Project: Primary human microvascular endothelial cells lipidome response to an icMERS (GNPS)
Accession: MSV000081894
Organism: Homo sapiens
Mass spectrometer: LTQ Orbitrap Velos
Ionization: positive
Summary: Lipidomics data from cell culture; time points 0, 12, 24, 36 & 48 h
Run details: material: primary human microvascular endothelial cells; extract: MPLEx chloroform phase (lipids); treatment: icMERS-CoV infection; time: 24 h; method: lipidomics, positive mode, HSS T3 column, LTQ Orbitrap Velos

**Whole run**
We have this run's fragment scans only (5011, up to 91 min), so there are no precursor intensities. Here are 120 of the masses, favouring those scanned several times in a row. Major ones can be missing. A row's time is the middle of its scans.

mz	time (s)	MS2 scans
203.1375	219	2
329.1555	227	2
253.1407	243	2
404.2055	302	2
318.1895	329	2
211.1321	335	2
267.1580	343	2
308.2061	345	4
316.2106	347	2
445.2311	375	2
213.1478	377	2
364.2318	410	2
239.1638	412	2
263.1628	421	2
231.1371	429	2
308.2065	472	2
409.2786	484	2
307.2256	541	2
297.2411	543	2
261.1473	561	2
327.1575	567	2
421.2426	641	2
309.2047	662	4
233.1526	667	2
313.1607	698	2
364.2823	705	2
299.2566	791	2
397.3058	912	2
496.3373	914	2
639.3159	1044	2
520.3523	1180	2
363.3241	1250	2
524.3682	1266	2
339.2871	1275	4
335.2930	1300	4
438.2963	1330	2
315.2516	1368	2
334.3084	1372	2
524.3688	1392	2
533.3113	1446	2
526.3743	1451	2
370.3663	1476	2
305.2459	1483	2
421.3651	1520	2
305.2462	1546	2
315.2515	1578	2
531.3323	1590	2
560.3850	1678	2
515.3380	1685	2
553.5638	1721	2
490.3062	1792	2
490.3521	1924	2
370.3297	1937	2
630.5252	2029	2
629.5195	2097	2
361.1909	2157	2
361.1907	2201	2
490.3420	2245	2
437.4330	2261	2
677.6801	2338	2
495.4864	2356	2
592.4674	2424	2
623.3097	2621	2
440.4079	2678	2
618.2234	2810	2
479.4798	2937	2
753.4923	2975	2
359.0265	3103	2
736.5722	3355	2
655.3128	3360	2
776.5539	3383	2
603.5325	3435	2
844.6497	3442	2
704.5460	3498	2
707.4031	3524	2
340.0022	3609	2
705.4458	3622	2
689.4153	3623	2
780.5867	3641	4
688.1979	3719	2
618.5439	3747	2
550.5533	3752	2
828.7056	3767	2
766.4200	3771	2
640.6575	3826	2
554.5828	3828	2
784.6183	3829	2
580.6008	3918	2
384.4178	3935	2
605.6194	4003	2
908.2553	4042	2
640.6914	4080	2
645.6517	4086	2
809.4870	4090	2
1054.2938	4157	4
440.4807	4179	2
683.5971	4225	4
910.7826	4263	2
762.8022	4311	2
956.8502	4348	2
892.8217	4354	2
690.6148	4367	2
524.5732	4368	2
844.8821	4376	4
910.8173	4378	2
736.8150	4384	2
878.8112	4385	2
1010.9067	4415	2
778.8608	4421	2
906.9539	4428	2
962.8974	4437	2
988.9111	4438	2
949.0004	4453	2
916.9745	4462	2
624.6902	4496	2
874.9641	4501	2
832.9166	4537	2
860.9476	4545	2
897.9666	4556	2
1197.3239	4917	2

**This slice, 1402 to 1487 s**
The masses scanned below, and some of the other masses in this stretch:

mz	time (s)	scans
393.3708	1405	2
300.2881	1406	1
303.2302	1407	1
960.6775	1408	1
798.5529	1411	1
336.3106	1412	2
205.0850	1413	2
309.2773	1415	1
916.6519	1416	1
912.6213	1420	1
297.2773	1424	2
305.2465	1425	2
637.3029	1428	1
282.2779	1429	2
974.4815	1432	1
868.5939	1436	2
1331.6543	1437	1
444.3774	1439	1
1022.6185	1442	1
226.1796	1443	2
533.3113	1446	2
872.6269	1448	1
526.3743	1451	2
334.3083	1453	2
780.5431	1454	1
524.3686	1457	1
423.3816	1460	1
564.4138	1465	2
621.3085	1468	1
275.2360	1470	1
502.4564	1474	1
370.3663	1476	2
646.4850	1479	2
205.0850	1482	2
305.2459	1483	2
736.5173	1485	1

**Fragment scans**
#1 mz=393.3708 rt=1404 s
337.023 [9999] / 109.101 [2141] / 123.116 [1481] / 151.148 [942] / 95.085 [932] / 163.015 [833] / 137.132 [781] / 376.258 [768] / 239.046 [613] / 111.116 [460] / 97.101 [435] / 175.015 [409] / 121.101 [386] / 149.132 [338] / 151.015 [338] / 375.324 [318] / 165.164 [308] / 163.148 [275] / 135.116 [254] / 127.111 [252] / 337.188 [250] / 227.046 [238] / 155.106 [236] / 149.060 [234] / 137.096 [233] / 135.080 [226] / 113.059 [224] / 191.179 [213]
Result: Best ion formula, uncertain: C26H49O2+. A better scan would help confirm this.

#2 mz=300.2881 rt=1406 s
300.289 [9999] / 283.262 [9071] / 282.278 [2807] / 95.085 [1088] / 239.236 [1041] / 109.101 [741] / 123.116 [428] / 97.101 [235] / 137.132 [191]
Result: [M+H]+ of C18H37NO2; a weak lead is Palmitoylethanolamide, CCCCCCCCCCCCCCCC(=O)NCCO or something close to it. Estimated probability 0.52. Class: Organonitrogen compounds.
Assigned peaks:
- 95.085 = C7H11+
- 109.101 = C8H13+
- 123.116 = C9H15+
- 239.236 = C16H31O+ (loss of C2H7NO)
- 282.278 = C18H36NO+ (loss of H2O)
- 283.262 = C18H35O2+ (loss of NH3)
- 300.289 = precursor

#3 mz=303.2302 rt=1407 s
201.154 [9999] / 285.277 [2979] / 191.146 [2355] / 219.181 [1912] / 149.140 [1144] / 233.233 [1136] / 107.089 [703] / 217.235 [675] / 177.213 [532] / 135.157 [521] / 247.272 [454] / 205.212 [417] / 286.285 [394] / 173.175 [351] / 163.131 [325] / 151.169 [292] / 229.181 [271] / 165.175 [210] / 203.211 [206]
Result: Best ion formula, uncertain: C20H31O2+. A better scan would help confirm this.

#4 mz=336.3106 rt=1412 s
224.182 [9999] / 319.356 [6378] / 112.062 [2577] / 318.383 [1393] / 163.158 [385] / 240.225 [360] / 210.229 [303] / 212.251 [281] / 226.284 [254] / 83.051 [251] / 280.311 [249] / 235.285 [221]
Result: Ion formula C19H38N5+; adduct and structure open. A better scan would help confirm this. Some main peaks are unassigned, so the spectrum may be mixed.

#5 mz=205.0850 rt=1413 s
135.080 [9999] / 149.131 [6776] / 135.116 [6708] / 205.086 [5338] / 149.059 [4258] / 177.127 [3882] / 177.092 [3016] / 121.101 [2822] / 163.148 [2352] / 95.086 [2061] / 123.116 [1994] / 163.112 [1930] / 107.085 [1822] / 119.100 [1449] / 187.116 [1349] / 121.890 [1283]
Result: Ion formula C12H13O3+; adduct and structure open. A better scan would help confirm this.

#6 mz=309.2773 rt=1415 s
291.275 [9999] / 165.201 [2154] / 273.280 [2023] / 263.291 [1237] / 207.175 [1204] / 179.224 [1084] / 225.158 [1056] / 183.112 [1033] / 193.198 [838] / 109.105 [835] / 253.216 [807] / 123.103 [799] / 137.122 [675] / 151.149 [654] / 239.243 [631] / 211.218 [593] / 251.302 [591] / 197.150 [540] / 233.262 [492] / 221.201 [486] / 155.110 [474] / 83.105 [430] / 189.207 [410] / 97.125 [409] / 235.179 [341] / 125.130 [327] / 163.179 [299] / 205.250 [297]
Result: Best ion formula, uncertain: C20H37O2+. Some main peaks are unassigned, so the spectrum may be mixed.

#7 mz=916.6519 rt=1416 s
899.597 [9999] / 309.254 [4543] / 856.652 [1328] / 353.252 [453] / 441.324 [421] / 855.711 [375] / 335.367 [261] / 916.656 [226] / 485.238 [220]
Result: Best ion formula, uncertain: C46H94NO16+. A better scan would help confirm this. Some main peaks are unassigned, so the spectrum may be mixed.

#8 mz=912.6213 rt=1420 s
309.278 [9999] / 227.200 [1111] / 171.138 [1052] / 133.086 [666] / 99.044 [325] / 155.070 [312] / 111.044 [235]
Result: Ion C46H90NO16+, likely [M+NH4]+ of C46H86O16; structure open. Estimated probability 0.82.
Ranked candidates for C46H86O16 [M+NH4]+:
- CCCCCCCCC=CCCCCCCCC(=O)OCCOCCOCCOCCOCCOCCOCCOCCOCCOCCOCCOC(=O)CCCCC(=O)O (in silico): 16%
- other: 84%
Assigned peaks:
- 133.086 = C6H13O3+
- 171.138 = C10H19O2+
- 227.200 = C14H27O2+
- 309.278 = C20H37O2+

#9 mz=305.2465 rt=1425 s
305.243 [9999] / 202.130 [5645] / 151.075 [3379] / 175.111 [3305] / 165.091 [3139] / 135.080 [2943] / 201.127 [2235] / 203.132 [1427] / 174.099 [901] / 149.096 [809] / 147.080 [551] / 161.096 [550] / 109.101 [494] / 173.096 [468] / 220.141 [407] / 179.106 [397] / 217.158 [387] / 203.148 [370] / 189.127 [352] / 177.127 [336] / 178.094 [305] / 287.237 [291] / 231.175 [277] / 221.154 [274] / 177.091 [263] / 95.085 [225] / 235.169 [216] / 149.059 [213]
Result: Small ions: 149.096 C10H13O+, 135.080 C9H11O+, 109.101 C8H13+.

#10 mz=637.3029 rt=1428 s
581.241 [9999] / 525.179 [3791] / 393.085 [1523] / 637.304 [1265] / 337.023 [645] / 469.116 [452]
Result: Best ion formula, uncertain: C33H51O8P2+. This ion alone may not settle the call. Estimated probability 0.71.
Assigned peaks:
- 337.023 = C11H15O8P2+
- 393.085 = C15H23O8P2+
- 469.116 = C21H27O8P2+ (loss of C12H24)
- 525.179 = C25H35O8P2+ (loss of C8H16)
- 581.241 = C29H43O8P2+ (loss of C4H8)
- 637.304 = precursor

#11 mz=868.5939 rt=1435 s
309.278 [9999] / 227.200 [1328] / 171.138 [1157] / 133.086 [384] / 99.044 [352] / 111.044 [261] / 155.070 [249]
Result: Ion C44H86NO15+, likely [M+NH4]+ of C44H82O15; structure open. Estimated probability 0.74.
Ranked candidates for C44H82O15 [M+NH4]+:
- CCCCCCCCC=CCCCCCCCC(=O)OCCOCCOCCOCCOCCOCCOCCOCCOCCOCCOC(=O)CCCCC(=O)O (in silico): 17%
- other: 83%
Assigned peaks:
- 171.138 = C10H19O2+
- 227.200 = C14H27O2+
- 309.278 = C20H37O2+

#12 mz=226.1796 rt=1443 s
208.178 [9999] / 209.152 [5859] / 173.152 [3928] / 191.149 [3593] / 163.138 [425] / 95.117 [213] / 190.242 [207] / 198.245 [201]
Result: Ion formula C13H24NO2+; adduct and structure open. A better scan would help confirm this. Some main peaks are unassigned, so the spectrum may be mixed.

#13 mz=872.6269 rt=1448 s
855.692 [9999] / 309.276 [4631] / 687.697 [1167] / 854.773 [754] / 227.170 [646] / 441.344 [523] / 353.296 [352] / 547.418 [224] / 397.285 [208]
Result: Best ion formula, uncertain: C44H90NO15+. A better scan would help confirm this. Some main peaks are unassigned, so the spectrum may be mixed.

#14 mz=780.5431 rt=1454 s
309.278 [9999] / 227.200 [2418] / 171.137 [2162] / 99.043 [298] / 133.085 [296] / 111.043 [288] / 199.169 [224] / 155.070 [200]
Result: Ion C40H78NO13+, likely [M+NH4]+ of C40H74O13; structure open. Estimated probability 0.83.
Ranked candidates for C40H74O13 [M+NH4]+:
- CCCCCCCCC=CCCCCCCCC(=O)OCCOCCOCCOCCOCCOCCOCCOCCOC(=O)CCCCC(=O)O (in silico): 19%
- other: 81%
Assigned peaks:
- 171.137 = C10H19O2+
- 227.200 = C14H27O2+
- 309.278 = C20H37O2+

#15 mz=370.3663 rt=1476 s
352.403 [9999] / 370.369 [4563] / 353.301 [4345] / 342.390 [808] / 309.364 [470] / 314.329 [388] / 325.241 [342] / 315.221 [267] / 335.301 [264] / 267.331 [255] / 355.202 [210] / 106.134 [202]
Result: Ion formula C23H48NO2+; adduct and structure open. A better scan would help confirm this. Some main peaks are unassigned, so the spectrum may be mixed.

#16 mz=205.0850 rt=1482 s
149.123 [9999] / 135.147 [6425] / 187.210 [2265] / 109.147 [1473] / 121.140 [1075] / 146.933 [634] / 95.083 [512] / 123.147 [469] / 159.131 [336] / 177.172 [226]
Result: Best ion formula, uncertain: C12H13O3+. A better scan would help confirm this. Some main peaks are unassigned, so the spectrum may be mixed.

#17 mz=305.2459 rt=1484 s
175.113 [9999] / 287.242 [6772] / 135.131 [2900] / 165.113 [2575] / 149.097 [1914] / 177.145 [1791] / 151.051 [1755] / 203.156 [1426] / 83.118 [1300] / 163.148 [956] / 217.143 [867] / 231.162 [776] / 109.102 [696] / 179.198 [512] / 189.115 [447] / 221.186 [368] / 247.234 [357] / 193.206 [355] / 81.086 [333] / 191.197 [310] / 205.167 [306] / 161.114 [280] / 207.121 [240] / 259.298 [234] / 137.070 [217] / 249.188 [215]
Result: Ion C20H33O2+, likely [M+H]+ of C20H32O2; structure open. Some main peaks are unassigned, so the spectrum may be mixed.

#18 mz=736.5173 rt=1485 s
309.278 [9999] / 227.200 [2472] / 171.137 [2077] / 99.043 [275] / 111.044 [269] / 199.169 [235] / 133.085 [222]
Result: Ion C38H74NO12+, likely [M+NH4]+ of C38H70O12; structure open. Estimated probability 0.76.
Ranked candidates for C38H70O12 [M+NH4]+:
- CCCCCCCCC=CCCCCCCCC(=O)OCCOCCOCCOCCOCCOCCOCCOC(=O)CCCCC(=O)O (in silico): 20%
- other: 80%
Assigned peaks:
- 171.137 = C10H19O2+
- 227.200 = C14H27O2+
- 309.278 = C20H37O2+

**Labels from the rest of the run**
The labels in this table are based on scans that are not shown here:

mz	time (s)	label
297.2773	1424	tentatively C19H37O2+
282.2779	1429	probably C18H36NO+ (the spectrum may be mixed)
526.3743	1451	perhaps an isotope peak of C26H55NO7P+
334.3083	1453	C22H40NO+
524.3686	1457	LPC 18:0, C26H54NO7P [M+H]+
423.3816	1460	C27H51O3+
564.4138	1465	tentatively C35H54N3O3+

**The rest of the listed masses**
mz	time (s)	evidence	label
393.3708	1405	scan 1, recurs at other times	tentatively C26H49O2+ (perhaps background, or a peak's tail)
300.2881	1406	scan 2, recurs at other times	tentatively Palmitoylethanolamide or an isomer, C18H37NO2 [M+H]+ (perhaps background, or a peak's tail)
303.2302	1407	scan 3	tentatively C20H31O2+
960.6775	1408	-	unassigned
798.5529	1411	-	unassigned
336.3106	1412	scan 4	probably C19H38N5+ (the spectrum may be mixed)
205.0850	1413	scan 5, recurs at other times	probably C12H13O3+ (perhaps background, or a peak's tail)
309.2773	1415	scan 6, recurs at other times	tentatively C20H37O2+ (the spectrum may be mixed) (perhaps background, or a peak's tail)
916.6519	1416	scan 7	tentatively C46H94NO16+ (the spectrum may be mixed)
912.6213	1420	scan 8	probably C46H86O16 [M+NH4]+
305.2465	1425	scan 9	unassigned
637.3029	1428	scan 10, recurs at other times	tentatively C33H51O8P2+ (perhaps background, or a peak's tail)
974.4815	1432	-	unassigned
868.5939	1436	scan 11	probably C44H82O15 [M+NH4]+
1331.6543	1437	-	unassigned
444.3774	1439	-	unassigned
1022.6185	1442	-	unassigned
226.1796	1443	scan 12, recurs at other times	probably C13H24NO2+ (the spectrum may be mixed) (perhaps background, or a peak's tail)
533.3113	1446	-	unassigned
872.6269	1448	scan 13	tentatively C44H90NO15+ (the spectrum may be mixed)
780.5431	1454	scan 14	probably C40H74O13 [M+NH4]+
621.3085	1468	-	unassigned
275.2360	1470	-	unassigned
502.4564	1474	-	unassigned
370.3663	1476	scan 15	probably C23H48NO2+ (the spectrum may be mixed)
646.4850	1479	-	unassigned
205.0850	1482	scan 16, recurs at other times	tentatively C12H13O3+ (the spectrum may be mixed) (perhaps background, or a peak's tail)
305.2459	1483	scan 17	probably C20H32O2 [M+H]+ (the spectrum may be mixed)
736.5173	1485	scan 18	probably C38H70O12 [M+NH4]+